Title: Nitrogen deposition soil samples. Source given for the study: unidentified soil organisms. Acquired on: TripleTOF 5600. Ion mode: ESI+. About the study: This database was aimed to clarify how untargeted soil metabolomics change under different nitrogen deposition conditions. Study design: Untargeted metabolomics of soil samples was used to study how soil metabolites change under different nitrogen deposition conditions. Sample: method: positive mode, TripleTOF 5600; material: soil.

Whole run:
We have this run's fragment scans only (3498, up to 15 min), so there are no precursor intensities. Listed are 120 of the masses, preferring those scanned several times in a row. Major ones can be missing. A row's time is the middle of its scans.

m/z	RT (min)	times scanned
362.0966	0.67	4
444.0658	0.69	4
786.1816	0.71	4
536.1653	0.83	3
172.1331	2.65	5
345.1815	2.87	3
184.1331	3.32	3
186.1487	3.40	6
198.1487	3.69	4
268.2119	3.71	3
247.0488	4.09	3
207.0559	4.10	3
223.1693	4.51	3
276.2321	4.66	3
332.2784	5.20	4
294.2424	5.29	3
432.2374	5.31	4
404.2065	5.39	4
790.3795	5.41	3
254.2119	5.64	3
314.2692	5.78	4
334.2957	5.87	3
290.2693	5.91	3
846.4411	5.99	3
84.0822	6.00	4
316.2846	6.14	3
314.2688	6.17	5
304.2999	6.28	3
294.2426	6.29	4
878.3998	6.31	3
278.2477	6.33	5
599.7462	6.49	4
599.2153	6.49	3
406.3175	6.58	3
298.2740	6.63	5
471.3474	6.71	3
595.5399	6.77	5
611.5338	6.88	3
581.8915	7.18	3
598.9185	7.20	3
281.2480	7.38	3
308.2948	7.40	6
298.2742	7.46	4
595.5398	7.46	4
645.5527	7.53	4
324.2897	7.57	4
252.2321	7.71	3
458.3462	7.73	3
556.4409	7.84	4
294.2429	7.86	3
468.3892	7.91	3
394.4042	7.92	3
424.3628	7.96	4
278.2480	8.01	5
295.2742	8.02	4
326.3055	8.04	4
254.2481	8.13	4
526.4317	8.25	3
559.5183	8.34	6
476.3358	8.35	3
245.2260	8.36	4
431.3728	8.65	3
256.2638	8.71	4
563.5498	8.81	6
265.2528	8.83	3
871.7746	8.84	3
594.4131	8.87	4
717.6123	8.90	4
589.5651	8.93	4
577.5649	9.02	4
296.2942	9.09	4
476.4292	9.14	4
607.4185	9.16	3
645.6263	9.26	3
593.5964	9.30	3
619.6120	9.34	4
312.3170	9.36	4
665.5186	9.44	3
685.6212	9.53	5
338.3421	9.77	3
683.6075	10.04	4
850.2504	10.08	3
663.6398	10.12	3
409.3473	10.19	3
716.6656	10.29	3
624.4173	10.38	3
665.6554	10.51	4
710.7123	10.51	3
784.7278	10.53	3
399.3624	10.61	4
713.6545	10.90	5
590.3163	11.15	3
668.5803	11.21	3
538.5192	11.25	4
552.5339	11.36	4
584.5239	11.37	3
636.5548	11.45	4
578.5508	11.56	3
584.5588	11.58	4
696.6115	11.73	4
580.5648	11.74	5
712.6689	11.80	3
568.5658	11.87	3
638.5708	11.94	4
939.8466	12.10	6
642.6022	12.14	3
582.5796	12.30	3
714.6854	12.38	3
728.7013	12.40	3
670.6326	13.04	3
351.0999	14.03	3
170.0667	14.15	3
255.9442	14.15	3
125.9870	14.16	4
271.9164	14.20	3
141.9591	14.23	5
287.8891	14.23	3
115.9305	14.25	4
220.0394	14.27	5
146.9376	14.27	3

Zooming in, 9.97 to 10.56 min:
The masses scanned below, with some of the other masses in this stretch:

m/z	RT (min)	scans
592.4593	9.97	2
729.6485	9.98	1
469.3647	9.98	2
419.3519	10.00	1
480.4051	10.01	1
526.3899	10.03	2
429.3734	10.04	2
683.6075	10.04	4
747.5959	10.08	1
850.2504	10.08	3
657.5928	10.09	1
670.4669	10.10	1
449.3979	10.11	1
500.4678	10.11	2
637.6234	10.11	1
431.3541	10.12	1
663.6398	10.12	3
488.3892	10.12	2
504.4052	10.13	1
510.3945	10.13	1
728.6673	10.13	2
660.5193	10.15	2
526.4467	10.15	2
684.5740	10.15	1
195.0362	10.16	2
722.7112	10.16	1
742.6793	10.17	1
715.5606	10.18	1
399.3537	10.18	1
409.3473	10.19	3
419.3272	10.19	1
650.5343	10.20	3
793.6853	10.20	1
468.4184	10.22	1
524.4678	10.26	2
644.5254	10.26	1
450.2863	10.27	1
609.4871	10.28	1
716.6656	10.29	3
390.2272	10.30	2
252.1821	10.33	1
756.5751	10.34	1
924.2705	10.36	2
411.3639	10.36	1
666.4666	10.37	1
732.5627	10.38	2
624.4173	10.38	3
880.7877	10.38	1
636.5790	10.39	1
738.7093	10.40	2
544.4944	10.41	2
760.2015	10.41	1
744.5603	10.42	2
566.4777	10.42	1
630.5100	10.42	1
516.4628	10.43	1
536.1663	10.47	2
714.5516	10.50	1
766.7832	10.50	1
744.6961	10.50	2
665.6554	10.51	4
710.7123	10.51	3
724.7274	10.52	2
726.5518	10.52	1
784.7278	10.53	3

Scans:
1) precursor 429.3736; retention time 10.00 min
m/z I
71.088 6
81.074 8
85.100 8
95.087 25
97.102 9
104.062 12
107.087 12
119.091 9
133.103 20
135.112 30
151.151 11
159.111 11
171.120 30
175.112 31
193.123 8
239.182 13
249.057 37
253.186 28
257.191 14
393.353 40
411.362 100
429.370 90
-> Fragments: 411.362 C29H47O+, 393.353 C29H45+, 257.191 C18H25O+, 175.112 C12H15O+, 133.103 C10H13+, 95.087 C7H11+. The ion is C29H49O2+. Estimated probability 0.95.

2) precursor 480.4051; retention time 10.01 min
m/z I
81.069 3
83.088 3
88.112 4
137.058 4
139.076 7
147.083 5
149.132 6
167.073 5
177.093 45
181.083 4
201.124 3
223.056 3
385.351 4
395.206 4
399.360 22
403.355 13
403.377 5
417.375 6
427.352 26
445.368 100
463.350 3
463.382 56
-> Fragment formulas: 463.382 C29H51O4+, 445.368 C29H49O3+, 417.375 C28H49O2+, 403.355 C27H47O2+, 399.360 C28H47O+, 139.076 C8H11O2+. C29H54NO4+; most likely C29H50O4 as [M+NH4]+. No structure assigned. Estimated probability 0.96.
Candidates for C29H50O4 [M+NH4]+, with the chance of each: CC1=C(CCC(C)(O)CCCC(C)CCCC(C)CCCC(C)C)C(=O)C2(C)OC2(C)C1=O (16%) | Alpha-Tocospiro A, CC(=O)C1(O)C(C)=C(C)C(=O)C12CCC(C)(CCCC(C)CCCC(C)CCCC(C)C)O2 (15%) | CC1=C(C)C(=O)C2(CCC(C)(O)CCCC(C)CCCC(C)CCCC(C)C)OC2(C)C1=O (10%) | CC1=C2CCC(C)(CCCC(C)CCCC(C)CCCC(C)C)OC23OC3(C)C(C)(O)C1=O (7%) | CC(=O)C12OC(C)(CCCC(C)CCCC(C)CCCC(C)C)CCC1(O)C(=O)C(C)=C2C (5%) | not listed (47%)

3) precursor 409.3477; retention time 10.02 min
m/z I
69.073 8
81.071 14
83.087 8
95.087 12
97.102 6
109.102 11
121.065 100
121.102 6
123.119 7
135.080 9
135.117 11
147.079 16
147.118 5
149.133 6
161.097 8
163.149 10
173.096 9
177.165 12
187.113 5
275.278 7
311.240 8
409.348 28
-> Fragment formulas: 177.165 C13H21+, 147.079 C10H11O+, 135.117 C10H15+, 121.065 C8H9O+, 95.087 C7H11+, 81.071 C6H9+. C29H45O+; most likely C29H44O as [M+H]+. No structure assigned. Estimated probability 0.90.
Candidates for C29H44O [M+H]+, with the chance of each: C=C(C)C(CC)CCC(C)C1CCC2C3CCC4=CC(=O)C=CC4(C)C3CCC12C (in silico) (14%) | not listed (86%)

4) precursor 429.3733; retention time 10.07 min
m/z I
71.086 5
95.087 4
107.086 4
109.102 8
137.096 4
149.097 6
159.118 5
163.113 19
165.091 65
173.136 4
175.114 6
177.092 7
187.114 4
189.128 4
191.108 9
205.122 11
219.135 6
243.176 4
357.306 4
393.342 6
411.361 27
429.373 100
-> The ion is C29H49O2+. Estimated probability 0.98.

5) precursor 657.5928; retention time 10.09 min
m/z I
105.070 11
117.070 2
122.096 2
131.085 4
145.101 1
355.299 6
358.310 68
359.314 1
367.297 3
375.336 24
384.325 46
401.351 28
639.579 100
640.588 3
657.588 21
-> Ion formula probably C42H77N2O3+. Estimated probability 0.85.

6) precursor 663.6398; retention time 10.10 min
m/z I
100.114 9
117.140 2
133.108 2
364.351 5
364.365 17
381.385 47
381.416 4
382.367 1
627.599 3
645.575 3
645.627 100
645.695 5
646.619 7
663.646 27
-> Assigned product ions: 646.619 C42H80NO3+, 645.627 C42H81N2O2+, 381.385 C24H49N2O+. Ion formula probably C42H83N2O3+. Estimated probability 0.76.

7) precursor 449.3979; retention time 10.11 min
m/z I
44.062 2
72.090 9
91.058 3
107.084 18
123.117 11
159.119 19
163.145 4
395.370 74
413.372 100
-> Ion formula probably C29H53O3+. This scan alone may not settle the call.

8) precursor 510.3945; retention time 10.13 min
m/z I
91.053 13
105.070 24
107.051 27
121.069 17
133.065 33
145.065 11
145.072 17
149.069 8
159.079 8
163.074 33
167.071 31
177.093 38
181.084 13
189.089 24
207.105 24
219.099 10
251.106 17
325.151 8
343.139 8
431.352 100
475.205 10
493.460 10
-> Fragments with one fitting formula: 105.070 C8H9+. No formula scored well. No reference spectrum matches.

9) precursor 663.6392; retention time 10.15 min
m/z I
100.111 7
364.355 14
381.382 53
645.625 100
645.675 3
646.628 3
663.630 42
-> Assigned ions: 645.625 C42H81N2O2+, 381.382 C24H49N2O+, 364.355 C24H46NO+, 100.111 C6H14N+. Ion formula probably C42H83N2O3+. Estimated probability 0.76. Likely class: Fatty Acyls.

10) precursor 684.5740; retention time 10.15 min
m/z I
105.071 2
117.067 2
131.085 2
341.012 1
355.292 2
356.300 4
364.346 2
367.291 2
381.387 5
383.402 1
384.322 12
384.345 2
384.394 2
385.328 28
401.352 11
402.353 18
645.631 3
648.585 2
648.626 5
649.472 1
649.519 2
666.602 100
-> Ion formula probably C42H79KNO3+. This ion alone may not settle the call. Some main peaks are unassigned, so the spectrum may be mixed.

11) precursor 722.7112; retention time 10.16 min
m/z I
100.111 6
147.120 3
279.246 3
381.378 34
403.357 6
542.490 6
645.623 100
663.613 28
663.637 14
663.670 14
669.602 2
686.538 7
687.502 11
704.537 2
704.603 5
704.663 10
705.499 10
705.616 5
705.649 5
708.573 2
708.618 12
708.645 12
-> Precursor loses C3H9N to 663.637. Fragments with one fitting formula: 100.111 C6H14N+. No formula scored well. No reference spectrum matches.

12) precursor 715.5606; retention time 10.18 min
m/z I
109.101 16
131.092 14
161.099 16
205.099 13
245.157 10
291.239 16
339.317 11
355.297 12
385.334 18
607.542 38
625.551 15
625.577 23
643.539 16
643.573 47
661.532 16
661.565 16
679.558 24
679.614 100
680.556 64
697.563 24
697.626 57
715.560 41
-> Precursor loses 3 H2O to 661.532. Fragments with one fitting formula: 109.101 C8H13+. No formula scored well. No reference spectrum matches.

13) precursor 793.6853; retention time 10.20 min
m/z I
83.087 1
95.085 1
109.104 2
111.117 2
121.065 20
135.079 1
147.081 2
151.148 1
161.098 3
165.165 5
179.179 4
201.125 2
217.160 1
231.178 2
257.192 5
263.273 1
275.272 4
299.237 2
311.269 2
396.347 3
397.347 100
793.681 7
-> The ion is C56H89O2+. Estimated probability 0.96.

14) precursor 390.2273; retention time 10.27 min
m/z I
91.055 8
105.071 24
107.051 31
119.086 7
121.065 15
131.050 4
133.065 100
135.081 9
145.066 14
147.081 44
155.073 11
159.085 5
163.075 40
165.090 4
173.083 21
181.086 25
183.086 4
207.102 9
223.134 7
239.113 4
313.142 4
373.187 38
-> Assigned ions: 181.086 C10H13O3+, 163.075 C10H11O2+, 147.081 C10H11O+, 133.065 C9H9O+. The ion is C22H32NO5+. Estimated probability 0.99.

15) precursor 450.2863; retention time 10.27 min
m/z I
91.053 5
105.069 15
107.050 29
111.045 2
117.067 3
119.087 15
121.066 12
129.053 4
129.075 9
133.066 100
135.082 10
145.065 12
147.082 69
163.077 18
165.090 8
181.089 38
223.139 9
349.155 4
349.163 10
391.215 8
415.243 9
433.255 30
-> The ion is C25H40NO6+. Estimated probability 0.99.

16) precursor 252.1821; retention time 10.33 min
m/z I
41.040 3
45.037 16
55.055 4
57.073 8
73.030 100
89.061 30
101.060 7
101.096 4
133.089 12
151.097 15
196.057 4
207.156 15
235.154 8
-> The ion is C11H26NO5+. Some main peaks are unassigned, so the spectrum may be mixed.

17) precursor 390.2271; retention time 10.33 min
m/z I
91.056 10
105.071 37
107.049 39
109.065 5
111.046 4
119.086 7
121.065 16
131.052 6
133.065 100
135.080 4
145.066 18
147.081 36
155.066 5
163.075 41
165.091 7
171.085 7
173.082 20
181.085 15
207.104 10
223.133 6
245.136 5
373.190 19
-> The ion is C22H32NO5+. Estimated probability 0.99.

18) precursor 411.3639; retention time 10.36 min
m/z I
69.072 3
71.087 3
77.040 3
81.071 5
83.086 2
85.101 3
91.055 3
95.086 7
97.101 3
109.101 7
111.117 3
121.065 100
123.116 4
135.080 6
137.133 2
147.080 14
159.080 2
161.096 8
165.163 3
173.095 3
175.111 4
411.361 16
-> Fragment formulas: 147.080 C10H11O+, 121.065 C8H9O+. The ion is C29H47O+. Estimated probability 1.00.
Candidates for C29H46O [M+H]+, with the chance of each: stigmast-1,4-dien-3-one, CCC(CCC(C)C1CCC2C3CCC4=CC(=O)C=CC4(C)C3CCC12C)C(C)C (40%) | 5DFB5B8A-B23B-476A-A16D-E3081D5A7195, CCC(CCC(C)C1CCC2C3CCC4=CC=CC(=O)C4(C)C3CCC12C)C(C)C (4%) | not listed (56%)

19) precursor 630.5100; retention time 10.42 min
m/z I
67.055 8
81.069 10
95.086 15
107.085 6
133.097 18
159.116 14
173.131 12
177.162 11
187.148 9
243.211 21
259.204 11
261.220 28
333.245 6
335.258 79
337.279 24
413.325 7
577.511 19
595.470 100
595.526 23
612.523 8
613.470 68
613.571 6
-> The ion is C39H68NO5+. Estimated probability 1.00.

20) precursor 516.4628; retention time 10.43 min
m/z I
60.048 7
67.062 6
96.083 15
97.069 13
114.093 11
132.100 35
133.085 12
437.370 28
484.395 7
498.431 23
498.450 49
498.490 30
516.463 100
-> Precursor loses H2O to 498.450. Ion formula probably C30H62NO5+. Estimated probability 0.73.

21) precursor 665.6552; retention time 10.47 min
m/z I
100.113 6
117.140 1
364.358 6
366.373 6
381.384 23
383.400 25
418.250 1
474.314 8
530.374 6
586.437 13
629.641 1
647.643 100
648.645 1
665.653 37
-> The ion is C42H85N2O3+. Estimated probability 1.00.

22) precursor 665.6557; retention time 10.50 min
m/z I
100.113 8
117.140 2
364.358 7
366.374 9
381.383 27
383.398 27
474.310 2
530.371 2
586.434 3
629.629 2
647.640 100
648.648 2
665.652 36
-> C42H85N2O3+; most likely C42H84N2O3 as [M+H]+. No structure assigned. Estimated probability 1.00.
Candidates for C42H84N2O3 [M+H]+, with the chance of each: CCCCCCCCCCCCCCCCCC(=O)NCCCCCCNC(=O)CCCCCCCCCCC(O)CCCCCC (in silico) (16%) | CCCCCCCCCCCCCCCCCC(=O)NCCCCCCNC(=O)CC(O)CCCCCCCCCCCCCCC (in silico) (4%) | not listed (80%)

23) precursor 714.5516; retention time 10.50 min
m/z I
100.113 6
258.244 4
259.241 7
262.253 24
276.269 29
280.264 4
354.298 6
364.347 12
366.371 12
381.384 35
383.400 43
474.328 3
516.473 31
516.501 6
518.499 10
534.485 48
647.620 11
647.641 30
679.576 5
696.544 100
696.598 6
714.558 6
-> C40H76NO9+; most likely C40H75NO9 as [M+H]+. No structure assigned. Estimated probability 0.95.

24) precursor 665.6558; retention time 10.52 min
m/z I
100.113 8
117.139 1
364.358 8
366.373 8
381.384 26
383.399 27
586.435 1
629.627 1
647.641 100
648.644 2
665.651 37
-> C42H85N2O3+; most likely C42H84N2O3 as [M+H]+. No structure assigned. Estimated probability 1.00.
Candidates for C42H84N2O3 [M+H]+, with the chance of each: CCCCCCCCCCCCCCCCCC(=O)NCCCCCCNC(=O)CCCCCCCCCCC(O)CCCCCC (in silico) (16%) | CCCCCCCCCCCCCCCCCC(=O)NCCCCCCNC(=O)CC(O)CCCCCCCCCCCCCCC (in silico) (4%) | not listed (80%)

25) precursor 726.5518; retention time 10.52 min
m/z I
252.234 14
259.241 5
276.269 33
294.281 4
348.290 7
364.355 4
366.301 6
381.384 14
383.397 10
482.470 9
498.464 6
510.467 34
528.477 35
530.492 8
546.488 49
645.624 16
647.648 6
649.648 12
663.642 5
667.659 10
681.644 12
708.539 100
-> Precursor loses H2O to 708.539, C6H12O6 to 546.488. C41H76NO9+; most likely C41H75NO9 as [M+H]+. No structure assigned. Estimated probability 0.99.

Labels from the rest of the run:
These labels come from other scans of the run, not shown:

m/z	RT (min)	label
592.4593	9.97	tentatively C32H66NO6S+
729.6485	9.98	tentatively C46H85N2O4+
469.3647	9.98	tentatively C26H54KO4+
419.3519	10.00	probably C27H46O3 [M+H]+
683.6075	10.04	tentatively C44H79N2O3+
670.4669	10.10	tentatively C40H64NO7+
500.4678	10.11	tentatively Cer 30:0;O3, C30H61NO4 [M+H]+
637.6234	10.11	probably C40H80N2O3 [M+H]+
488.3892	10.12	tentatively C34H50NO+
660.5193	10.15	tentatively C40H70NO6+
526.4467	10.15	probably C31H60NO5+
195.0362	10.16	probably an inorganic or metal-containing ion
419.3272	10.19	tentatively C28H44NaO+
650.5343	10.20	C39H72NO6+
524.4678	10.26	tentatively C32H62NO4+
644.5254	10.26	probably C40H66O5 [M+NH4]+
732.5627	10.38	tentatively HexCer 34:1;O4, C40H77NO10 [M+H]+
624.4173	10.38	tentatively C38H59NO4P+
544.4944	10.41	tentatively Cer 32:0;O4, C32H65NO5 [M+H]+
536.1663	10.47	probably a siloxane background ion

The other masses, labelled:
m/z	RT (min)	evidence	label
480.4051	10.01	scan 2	probably C29H50O4 [M+NH4]+
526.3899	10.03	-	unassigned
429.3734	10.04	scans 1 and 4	C29H49O2+
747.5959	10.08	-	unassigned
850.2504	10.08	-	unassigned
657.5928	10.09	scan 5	tentatively C42H77N2O3+
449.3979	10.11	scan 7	tentatively C29H53O3+
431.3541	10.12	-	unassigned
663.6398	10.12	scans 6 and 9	tentatively C42H83N2O3+
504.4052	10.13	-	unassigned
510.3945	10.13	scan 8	unassigned
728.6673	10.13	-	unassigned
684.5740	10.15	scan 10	tentatively C42H79KNO3+ (the spectrum may be mixed)
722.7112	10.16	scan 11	unassigned
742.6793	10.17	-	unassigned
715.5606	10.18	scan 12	unassigned
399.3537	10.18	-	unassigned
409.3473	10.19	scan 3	probably C29H44O [M+H]+
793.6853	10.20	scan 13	C56H89O2+
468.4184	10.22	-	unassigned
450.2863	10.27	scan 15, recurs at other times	C25H40NO6+ (perhaps background, or a peak's tail)
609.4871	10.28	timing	probably [M+H-H2O]+ of the molecule that gives 644.5254 (C40H66O5)
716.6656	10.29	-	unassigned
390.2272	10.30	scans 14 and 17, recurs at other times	C22H32NO5+ (perhaps background, or a peak's tail)
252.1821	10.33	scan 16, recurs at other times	probably C11H26NO5+ (the spectrum may be mixed) (perhaps background, or a peak's tail)
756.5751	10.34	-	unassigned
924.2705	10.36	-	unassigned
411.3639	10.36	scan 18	C29H47O+
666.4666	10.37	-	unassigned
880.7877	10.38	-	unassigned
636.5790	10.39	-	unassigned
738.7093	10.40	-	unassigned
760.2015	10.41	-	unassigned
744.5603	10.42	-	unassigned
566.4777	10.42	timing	probably [M+Na]+ of the molecule that gives 544.4944 (tentatively Cer 32:0;O4)
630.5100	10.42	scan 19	C39H68NO5+
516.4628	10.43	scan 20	tentatively C30H62NO5+
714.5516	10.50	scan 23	probably C40H75NO9 [M+H]+
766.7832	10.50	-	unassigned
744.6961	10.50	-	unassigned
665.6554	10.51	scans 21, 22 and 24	probably C42H84N2O3 [M+H]+
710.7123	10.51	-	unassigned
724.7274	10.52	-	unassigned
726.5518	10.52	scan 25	probably C41H75NO9 [M+H]+
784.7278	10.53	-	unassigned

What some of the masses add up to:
- At 10.26 min, 2 masses probably come from one molecule, C40H66O5: 644.5254 [M+NH4]+ and 609.4871 [M+H-H2O]+.
- At 10.41 min, 2 masses probably come from one molecule, tentatively Cer 32:0;O4 (C32H65NO5): 544.4944 [M+H]+ and 566.4777 [M+Na]+.